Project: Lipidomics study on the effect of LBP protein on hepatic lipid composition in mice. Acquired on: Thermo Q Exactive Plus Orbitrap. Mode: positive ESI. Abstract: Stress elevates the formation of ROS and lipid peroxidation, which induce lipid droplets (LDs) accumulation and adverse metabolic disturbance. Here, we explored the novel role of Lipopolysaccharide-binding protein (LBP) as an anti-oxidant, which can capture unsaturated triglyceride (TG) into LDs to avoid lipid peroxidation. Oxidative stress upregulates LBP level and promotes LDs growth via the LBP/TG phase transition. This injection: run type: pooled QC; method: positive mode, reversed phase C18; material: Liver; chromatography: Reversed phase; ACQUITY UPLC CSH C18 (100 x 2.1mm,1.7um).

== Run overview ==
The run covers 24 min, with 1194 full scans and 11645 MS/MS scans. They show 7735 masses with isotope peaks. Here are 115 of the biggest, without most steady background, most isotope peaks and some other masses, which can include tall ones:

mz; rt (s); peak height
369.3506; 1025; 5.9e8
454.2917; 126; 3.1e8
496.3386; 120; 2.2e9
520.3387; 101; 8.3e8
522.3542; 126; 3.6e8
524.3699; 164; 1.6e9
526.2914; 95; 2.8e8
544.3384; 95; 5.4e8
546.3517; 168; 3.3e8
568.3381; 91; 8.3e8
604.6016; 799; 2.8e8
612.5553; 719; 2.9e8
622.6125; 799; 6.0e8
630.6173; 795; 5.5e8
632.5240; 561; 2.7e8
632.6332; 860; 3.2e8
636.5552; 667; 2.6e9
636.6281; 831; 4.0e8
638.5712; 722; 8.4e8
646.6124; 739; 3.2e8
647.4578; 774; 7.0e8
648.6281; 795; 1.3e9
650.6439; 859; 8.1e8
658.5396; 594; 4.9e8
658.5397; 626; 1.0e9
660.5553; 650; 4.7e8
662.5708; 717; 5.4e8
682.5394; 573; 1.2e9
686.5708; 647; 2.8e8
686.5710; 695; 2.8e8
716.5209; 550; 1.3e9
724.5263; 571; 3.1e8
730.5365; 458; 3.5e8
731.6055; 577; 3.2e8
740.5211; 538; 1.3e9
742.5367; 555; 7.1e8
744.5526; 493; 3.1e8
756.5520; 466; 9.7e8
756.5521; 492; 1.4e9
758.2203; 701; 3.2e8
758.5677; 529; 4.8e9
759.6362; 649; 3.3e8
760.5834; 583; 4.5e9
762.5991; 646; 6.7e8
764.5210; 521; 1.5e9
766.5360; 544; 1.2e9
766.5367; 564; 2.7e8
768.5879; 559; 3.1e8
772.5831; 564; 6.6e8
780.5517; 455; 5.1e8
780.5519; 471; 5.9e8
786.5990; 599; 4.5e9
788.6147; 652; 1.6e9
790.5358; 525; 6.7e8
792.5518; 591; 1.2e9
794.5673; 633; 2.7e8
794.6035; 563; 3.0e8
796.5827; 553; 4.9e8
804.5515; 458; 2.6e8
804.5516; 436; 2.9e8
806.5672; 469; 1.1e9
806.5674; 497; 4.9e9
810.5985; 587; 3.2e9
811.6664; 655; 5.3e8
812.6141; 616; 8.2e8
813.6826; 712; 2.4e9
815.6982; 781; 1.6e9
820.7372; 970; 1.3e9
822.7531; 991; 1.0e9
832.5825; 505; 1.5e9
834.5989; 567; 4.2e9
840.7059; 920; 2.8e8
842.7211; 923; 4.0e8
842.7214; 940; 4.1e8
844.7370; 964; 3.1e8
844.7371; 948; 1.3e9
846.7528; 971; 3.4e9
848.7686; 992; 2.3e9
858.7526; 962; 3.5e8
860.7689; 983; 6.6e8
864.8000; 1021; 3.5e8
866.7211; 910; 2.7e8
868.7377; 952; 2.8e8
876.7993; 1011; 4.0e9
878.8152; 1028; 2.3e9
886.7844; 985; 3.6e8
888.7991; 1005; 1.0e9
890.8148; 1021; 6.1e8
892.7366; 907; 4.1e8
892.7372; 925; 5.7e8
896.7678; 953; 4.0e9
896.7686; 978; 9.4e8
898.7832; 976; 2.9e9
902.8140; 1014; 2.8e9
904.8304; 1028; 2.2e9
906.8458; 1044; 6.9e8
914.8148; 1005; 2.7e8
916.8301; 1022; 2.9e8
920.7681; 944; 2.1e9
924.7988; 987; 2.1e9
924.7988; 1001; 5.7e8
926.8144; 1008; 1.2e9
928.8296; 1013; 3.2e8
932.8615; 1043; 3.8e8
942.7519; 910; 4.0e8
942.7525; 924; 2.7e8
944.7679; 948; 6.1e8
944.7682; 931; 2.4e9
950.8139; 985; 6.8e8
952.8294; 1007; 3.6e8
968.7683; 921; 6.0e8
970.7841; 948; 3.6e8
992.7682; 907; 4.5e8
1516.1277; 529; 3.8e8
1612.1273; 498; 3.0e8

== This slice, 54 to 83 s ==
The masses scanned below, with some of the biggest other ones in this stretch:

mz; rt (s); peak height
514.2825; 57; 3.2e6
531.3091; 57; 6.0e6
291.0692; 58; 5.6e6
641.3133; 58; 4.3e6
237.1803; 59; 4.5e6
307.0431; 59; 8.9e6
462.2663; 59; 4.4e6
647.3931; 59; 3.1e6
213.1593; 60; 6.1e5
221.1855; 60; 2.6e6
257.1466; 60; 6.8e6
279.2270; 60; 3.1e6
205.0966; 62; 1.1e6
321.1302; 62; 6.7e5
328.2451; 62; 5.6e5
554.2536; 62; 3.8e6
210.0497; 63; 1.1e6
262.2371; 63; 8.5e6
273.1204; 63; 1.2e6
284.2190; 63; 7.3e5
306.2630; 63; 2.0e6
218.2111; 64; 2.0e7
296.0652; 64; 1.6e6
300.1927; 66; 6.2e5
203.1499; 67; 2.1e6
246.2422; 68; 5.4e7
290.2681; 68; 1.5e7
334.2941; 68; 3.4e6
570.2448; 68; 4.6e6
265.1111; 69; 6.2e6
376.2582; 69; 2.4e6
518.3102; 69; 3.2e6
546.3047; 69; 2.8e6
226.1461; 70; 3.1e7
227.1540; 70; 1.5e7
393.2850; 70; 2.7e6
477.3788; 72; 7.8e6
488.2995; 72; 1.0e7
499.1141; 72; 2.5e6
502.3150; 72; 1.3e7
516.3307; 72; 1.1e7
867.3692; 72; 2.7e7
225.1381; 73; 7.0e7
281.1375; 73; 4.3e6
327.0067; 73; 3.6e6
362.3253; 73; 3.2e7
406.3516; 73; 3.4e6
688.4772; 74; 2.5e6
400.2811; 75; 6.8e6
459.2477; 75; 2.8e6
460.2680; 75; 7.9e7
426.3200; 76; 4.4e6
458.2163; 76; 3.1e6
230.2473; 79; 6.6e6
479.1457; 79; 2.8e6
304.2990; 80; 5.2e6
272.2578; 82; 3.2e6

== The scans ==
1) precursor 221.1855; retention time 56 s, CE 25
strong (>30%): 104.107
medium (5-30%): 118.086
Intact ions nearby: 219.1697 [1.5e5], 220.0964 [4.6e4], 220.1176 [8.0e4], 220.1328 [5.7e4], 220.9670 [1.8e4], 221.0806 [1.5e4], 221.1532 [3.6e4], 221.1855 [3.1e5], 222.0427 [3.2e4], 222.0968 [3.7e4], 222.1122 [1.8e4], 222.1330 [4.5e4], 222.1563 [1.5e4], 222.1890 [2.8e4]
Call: Ion formula C10H25N2O3+; adduct and structure open.
Fragment ions:
- 104.107: C5H14NO+
- 118.086: C5H12NO2+

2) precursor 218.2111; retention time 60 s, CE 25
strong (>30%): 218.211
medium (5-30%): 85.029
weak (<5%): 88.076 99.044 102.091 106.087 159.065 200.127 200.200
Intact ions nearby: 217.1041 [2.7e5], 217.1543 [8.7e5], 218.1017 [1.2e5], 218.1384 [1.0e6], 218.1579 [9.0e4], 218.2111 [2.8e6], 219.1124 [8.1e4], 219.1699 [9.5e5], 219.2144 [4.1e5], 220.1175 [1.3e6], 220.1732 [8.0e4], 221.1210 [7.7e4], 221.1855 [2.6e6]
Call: Ion formula C12H28NO2+; adduct and structure open.

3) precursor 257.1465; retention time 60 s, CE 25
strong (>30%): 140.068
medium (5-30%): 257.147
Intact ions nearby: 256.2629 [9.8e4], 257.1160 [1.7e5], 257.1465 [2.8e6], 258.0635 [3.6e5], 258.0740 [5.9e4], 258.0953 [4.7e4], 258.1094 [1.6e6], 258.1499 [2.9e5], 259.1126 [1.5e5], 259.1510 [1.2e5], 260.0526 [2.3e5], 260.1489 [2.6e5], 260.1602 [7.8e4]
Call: Best ion formula, uncertain: C10H22N2NaO4+. Likely class: Carboxylic acids and derivatives.
Fragment ions:
- 140.068: C5H11NNaO2+
- 257.147: C10H22N2NaO4+ (precursor)

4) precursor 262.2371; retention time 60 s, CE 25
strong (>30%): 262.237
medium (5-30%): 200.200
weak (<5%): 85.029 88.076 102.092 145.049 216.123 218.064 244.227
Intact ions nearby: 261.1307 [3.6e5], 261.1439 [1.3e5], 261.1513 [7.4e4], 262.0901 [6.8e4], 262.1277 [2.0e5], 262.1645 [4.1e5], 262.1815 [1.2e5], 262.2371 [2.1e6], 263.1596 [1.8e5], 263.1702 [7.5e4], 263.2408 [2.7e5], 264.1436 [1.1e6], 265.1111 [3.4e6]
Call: Tentatively 2-[2-(2-hydroxyethoxy)ethyl-octylamino]ethanol, CCCCCCCCN(CCO)CCOCCO (C14H31NO3, [M+H]+). Likely class: Organonitrogen compounds.
Fragment ions:
- 85.029: C4H5O2+
- 88.076: C4H10NO+
- 102.092: C5H12NO+
- 200.200: C12H26NO+
- 244.227: C14H30NO2+
- 262.237: C14H32NO3+ (precursor)
Candidates for C14H31NO3 [M+H]+, with the chance of each:
- 67% 2-[2-(2-hydroxyethoxy)ethyl-octylamino]ethanol, CCCCCCCCN(CCO)CCOCCO
- 33% none of these

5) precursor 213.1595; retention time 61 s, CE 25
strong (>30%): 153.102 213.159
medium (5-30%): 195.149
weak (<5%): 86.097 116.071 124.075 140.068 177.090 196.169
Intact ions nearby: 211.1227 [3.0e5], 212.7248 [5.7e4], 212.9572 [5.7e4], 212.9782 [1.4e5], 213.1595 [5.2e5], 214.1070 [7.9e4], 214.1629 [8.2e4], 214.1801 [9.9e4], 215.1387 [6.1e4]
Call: Ion formula C11H21N2O2+; adduct and structure open.
Fragment ions:
- 86.097: C5H12N+
- 116.071: C5H10NO2+
- 124.075: C7H10NO+
- 153.102: C8H13N2O+
- 195.149: C11H19N2O+
- 213.159: C11H21N2O2+ (precursor)

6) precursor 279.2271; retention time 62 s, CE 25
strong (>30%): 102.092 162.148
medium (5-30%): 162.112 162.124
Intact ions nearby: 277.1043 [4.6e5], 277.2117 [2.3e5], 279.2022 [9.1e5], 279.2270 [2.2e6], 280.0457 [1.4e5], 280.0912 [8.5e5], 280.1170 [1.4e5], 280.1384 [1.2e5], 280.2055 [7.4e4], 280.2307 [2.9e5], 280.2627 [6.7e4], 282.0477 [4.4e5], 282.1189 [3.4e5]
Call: Ranked ion formulas (unconfirmed): C13H31N2O4+, score 0.84. Under C13H31N2O4+: assigned product ions: 162.148 C8H20NO2+, 162.112 C7H16NO3+, 102.092 C5H12NO+.

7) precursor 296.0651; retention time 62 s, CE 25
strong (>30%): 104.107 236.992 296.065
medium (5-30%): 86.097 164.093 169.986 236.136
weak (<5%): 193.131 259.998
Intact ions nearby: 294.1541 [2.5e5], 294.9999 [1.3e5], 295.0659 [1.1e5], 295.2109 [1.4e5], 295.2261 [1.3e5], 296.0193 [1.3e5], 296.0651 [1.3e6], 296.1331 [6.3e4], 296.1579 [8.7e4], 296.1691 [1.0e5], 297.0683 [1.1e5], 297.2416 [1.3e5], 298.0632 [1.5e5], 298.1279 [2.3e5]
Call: Likely Glycero-3-phosphocholine, C[N+](C)(C)CCOP(=O)([O-])OCC(O)CO (C8H20NO6P, [M+K]+).
Fragment ions:
- 86.097: C5H12N+
- 104.107: C5H14NO+ choline
- 296.065: C8H20KNO6P+ (precursor)
Candidates for C8H20NO6P [M+K]+, with the chance of each:
- 77% Glycero-3-phosphocholine, C[N+](C)(C)CCOP(=O)([O-])OCC(O)CO
- 23% none of these

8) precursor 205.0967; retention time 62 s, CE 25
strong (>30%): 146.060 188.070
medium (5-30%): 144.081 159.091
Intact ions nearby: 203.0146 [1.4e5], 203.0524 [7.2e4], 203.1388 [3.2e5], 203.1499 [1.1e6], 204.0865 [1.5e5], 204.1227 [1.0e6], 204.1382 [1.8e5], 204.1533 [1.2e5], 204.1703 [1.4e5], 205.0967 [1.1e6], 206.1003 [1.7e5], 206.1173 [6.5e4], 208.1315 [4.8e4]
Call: Putatively Tryptophan (C11H12N2O2, [M+H]+): c1[nH]c2ccccc2c1CC(N)C(=O)O The isomer O=C(O)CNCc1c[nH]c2ccccc12 fits about as well. (Organoheterocyclic compounds > Indoles and derivatives).
Fragment ions:
- 144.081: C10H10N+
- 146.060: C9H8NO+
- 159.091: C10H11N2+
- 188.070: C11H10NO2+

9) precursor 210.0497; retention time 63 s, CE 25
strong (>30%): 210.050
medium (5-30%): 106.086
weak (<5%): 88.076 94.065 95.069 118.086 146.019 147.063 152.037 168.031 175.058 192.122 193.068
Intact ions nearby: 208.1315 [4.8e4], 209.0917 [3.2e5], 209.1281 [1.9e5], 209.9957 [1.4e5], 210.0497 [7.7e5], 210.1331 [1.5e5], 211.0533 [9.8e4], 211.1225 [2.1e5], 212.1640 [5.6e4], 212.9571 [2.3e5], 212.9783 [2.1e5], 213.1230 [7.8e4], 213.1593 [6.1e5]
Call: Not annotated.

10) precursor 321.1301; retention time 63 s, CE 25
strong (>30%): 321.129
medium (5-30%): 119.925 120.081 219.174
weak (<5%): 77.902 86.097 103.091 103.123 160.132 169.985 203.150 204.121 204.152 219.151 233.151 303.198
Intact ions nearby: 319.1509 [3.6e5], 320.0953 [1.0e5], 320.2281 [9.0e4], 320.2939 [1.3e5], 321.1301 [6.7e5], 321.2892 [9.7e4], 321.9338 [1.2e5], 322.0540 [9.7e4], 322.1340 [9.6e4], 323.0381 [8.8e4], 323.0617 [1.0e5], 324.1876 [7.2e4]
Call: Fragments with one fitting formula: 120.081 C8H10N+, 103.123 C5H15N2+, 86.097 C5H12N+. Often a marker: 120.081 (phenylalanine immonium); isomers are possible.

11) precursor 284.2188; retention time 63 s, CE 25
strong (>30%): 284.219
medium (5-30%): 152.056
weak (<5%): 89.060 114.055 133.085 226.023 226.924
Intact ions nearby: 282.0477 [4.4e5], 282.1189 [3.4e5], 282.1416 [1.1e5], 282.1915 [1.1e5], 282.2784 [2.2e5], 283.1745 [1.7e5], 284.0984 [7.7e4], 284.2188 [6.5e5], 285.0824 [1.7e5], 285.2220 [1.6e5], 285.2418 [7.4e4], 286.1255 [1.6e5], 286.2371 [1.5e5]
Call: Comes out with scan 4, and together they fit one molecule, C14H31NO3, as [M+H]+ there and [M+Na]+ here. That would make the ion C14H31NNaO3+.

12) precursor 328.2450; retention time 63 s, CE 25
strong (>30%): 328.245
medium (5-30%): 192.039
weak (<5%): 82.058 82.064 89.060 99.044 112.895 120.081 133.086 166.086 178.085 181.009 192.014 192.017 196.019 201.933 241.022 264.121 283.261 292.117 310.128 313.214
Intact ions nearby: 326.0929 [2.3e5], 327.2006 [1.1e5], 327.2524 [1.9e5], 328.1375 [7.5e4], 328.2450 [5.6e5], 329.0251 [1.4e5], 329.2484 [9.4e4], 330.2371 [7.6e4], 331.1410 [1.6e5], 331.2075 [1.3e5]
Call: Best ion formula, uncertain: C16H35NNaO4+. This ion alone may not settle the call.

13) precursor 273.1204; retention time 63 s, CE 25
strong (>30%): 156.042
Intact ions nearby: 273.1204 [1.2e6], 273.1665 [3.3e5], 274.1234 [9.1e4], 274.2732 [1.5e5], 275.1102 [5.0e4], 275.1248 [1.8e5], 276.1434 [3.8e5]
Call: Ion formula C10H22KN2O4+; adduct and structure open. This ion alone may not settle the call.
Fragment ions:
- 156.042: C5H11KNO2+

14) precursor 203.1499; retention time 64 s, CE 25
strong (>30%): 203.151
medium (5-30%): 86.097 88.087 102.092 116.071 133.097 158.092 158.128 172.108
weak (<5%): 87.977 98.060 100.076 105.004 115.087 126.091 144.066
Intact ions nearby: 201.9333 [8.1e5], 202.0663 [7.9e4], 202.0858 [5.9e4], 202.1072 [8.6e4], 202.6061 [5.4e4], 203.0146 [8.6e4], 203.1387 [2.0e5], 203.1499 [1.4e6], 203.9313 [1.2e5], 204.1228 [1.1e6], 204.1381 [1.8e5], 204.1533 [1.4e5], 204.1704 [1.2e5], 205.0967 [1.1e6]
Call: C8H19N4O2+; most likely C8H18N4O2 as [M+H]+. No structure assigned. Likely class: Carboxylic acids and derivatives.
Fragment ions:
- 86.097: C5H12N+
- 88.087: C3H10N3+
- 98.060: C5H8NO+
- 100.076: C5H10NO+
- 102.092: C5H12NO+
- 115.087: C5H11N2O+
- 116.071: C5H10NO2+
- 126.091: C7H12NO+
- 133.097: C5H13N2O2+
- 158.092: C6H12N3O2+
- 158.128: C7H16N3O+
- 172.108: C7H14N3O2+
- 203.151: C8H19N4O2+ (precursor)
Candidates for C8H18N4O2 [M+H]+, with the chance of each:
- 26% Symmetric dimethylarginine, CN=C(NC)NCCCC(N)C(=O)O
- 74% none of these

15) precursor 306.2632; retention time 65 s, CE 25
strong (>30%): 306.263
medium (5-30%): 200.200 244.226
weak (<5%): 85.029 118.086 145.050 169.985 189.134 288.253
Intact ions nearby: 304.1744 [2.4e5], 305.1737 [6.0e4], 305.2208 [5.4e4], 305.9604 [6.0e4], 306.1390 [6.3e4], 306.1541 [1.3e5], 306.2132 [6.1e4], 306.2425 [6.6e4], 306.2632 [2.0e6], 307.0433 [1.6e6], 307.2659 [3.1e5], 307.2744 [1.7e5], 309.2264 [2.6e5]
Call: Tentatively 2-[2-[2-(2-hydroxyethoxy)ethyl-octylamino]ethoxy]ethanol, CCCCCCCCN(CCOCCO)CCOCCO (C16H35NO4, [M+H]+).
Fragment ions:
- 85.029: C4H5O2+
- 118.086: C5H12NO2+
- 200.200: C12H26NO+
- 244.226: C14H30NO2+
- 288.253: C16H34NO3+
- 306.263: C16H36NO4+ (precursor)
Candidates for C16H35NO4 [M+H]+, with the chance of each:
- 64% 2-[2-[2-(2-hydroxyethoxy)ethyl-octylamino]ethoxy]ethanol, CCCCCCCCN(CCOCCO)CCOCCO
- 36% none of these

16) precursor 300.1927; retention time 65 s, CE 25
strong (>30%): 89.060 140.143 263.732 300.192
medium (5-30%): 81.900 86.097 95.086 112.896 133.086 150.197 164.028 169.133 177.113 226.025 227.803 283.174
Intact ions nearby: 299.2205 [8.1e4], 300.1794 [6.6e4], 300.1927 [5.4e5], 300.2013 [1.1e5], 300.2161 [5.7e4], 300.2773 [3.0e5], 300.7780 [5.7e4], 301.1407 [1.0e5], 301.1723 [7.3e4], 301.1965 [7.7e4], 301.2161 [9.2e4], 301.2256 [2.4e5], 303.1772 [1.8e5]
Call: Comes out with scan 4, and the two masses fit one molecule, C14H31NO3, as [M+H]+ there and [M+K]+ here. Without that clue: Best ion formula, uncertain: C14H26N3O4+. A better scan would help confirm this. The spectrum may be mixed.
Fragment ions:
- 86.097: C5H12N+
- 95.086: C7H11+
- 140.143: C9H18N+
- 169.133: C9H17N2O+
- 300.192: C14H26N3O4+ (precursor)

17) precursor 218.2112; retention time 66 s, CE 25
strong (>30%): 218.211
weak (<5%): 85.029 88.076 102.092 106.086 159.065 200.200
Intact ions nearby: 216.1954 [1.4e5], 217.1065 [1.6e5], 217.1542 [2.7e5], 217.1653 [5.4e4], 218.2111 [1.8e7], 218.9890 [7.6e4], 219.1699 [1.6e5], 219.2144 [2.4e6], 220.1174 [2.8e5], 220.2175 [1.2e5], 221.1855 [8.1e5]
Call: Ion formula C12H28NO2+; adduct and structure open.
Fragment ions:
- 200.200: C12H26NO+
- 218.211: C12H28NO2+ (precursor)

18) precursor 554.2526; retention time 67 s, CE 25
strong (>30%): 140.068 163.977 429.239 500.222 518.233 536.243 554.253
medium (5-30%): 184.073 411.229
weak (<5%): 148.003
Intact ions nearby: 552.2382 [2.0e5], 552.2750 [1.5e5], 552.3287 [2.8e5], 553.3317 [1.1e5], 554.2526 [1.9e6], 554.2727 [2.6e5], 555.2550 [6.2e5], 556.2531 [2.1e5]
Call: Best ion formula, uncertain: C26H45KNO7S+. This ion alone may not settle the call.
Fragment ions:
- 163.977: C2H7KNO3S+
- 429.239: C24H38KO4+
- 518.233: C26H41KNO5S+
- 536.243: C26H43KNO6S+
- 554.253: C26H45KNO7S+ (precursor)

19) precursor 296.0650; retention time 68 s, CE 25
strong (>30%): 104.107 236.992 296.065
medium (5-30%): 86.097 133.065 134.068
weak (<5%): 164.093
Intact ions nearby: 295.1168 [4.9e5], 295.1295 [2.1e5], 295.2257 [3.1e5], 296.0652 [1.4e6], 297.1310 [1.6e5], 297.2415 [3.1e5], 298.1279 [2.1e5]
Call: [M+K]+ of C8H20NO6P: Glycero-3-phosphocholine, C[N+](C)(C)CCOP(=O)([O-])OCC(O)CO. Likely class: Glycerophospholipids.
Fragment ions:
- 86.097: C5H12N+
- 104.107: C5H14NO+ choline
- 296.065: C8H20KNO6P+ (precursor)
Candidates for C8H20NO6P [M+K]+, with the chance of each:
- 94% Glycero-3-phosphocholine, C[N+](C)(C)CCOP(=O)([O-])OCC(O)CO
- 6% none of these

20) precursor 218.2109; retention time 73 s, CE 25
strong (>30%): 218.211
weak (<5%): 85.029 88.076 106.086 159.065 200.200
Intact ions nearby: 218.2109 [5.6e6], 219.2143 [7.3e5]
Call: Ion formula C12H28NO2+; adduct and structure open.
Fragment ions:
- 200.200: C12H26NO+
- 218.211: C12H28NO2+ (precursor)

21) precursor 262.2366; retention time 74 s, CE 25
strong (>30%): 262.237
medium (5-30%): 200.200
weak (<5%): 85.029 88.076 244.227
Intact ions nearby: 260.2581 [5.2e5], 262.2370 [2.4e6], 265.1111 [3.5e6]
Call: Tentatively 2-[2-(2-hydroxyethoxy)ethyl-octylamino]ethanol, CCCCCCCCN(CCO)CCOCCO (C14H31NO3, [M+H]+). Likely class: Organonitrogen compounds. A better scan would help confirm this.
Fragment ions:
- 85.029: C4H5O2+
- 88.076: C4H10NO+
- 200.200: C12H26NO+
- 244.227: C14H30NO2+
- 262.237: C14H32NO3+ (precursor)
Candidates for C14H31NO3 [M+H]+, with the chance of each:
- 63% 2-[2-(2-hydroxyethoxy)ethyl-octylamino]ethanol, CCCCCCCCN(CCO)CCOCCO
- 37% none of these

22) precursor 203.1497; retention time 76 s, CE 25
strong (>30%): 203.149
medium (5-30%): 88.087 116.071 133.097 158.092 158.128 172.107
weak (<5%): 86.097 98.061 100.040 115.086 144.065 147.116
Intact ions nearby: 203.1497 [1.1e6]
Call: Formula C8H18N4O2, ion [M+H]+. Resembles Symmetric dimethylarginine (CN=C(NC)NCCCC(N)C(=O)O) but not peak for peak; possibly an isomer. Alternative with the same formula: N,N-dimethylarginine (CN(C)C(N)=NCCCC(N)C(=O)O). (Carboxylic acids and derivatives).
Fragment ions:
- 88.087: C3H10N3+
- 115.086: C5H11N2O+
- 116.071: C5H10NO2+
- 133.097: C5H13N2O2+
- 158.128: C7H16N3O+
- 172.107: C7H14N3O2+
- 203.149: C8H19N4O2+ (precursor)

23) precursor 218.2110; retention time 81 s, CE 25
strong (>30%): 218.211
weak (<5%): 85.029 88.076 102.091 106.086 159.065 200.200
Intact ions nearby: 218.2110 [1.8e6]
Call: Ion formula C12H28NO2+; adduct and structure open.

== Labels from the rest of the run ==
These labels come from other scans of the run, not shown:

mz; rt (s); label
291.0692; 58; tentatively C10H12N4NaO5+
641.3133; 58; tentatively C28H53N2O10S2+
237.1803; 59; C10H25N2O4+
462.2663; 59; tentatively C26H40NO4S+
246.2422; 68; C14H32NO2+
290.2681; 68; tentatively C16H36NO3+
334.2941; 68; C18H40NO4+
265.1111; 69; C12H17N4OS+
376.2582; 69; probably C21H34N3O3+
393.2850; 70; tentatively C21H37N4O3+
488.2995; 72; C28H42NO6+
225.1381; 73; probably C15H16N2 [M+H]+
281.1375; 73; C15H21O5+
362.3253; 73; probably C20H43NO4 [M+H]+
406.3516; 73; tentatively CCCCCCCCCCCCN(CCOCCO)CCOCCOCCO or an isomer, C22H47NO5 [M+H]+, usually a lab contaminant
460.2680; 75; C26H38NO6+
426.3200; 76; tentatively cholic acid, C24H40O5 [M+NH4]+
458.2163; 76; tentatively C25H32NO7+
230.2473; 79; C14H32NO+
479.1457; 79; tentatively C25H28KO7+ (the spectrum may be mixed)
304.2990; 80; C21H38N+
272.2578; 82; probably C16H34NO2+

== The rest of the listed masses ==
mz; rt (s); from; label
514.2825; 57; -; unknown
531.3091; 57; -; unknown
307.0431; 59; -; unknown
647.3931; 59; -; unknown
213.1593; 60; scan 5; C11H21N2O2+
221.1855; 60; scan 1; C10H25N2O3+
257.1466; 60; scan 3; tentatively C10H22N2NaO4+
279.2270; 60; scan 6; unknown
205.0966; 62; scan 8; putatively Tryptophan or an isomer, C11H12N2O2 [M+H]+
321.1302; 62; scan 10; unknown
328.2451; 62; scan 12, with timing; probably [M+Na]+ of the molecule that gives 306.2630 (C16H35NO4), usually a lab contaminant
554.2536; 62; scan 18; tentatively C26H45KNO7S+
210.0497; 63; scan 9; unknown
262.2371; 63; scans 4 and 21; tentatively 2-[2-(2-hydroxyethoxy)ethyl-octylamino]ethanol, C14H31NO3 [M+H]+, usually a lab contaminant
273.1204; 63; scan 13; probably C10H22KN2O4+
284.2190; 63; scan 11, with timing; probably [M+Na]+ of the molecule that gives 262.2371 (C14H31NO3), usually a lab contaminant
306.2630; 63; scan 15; tentatively 2-[2-[2-(2-hydroxyethoxy)ethyl-octylamino]ethoxy]ethanol, C16H35NO4 [M+H]+, usually a lab contaminant
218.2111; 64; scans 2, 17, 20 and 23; probably C12H28NO2+
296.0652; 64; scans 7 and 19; likely Glycero-3-phosphocholine, C8H20NO6P [M+K]+
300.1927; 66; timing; probably [M+K]+ of the molecule that gives 262.2371 (C14H31NO3), usually a lab contaminant
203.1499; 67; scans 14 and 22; tentatively Symmetric dimethylarginine or an isomer, C8H18N4O2 [M+H]+
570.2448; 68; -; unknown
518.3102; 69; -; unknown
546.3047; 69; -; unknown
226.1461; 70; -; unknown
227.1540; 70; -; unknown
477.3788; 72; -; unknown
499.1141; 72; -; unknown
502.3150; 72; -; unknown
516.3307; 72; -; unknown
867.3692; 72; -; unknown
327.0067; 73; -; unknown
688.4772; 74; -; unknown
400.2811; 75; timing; probably [M+K]+ of the molecule that gives 362.3253 (C20H43NO4)
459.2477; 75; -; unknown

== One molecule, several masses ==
- At 63 s, 3 masses probably come from one molecule, tentatively 2-[2-(2-hydroxyethoxy)ethyl-octylamino]ethanol (C14H31NO3), usually a lab contaminant: 262.2371 [M+H]+, 284.2190 [M+Na]+ and 300.1927 [M+K]+.
- At 63 s, 2 masses probably come from one molecule, tentatively 2-[2-[2-(2-hydroxyethoxy)ethyl-octylamino]ethoxy]ethanol (C16H35NO4), usually a lab contaminant: 306.2630 [M+H]+ and 328.2451 [M+Na]+.
- At 73 s, 2 masses probably come from one molecule, C20H43NO4: 362.3253 [M+H]+ and 400.2811 [M+K]+.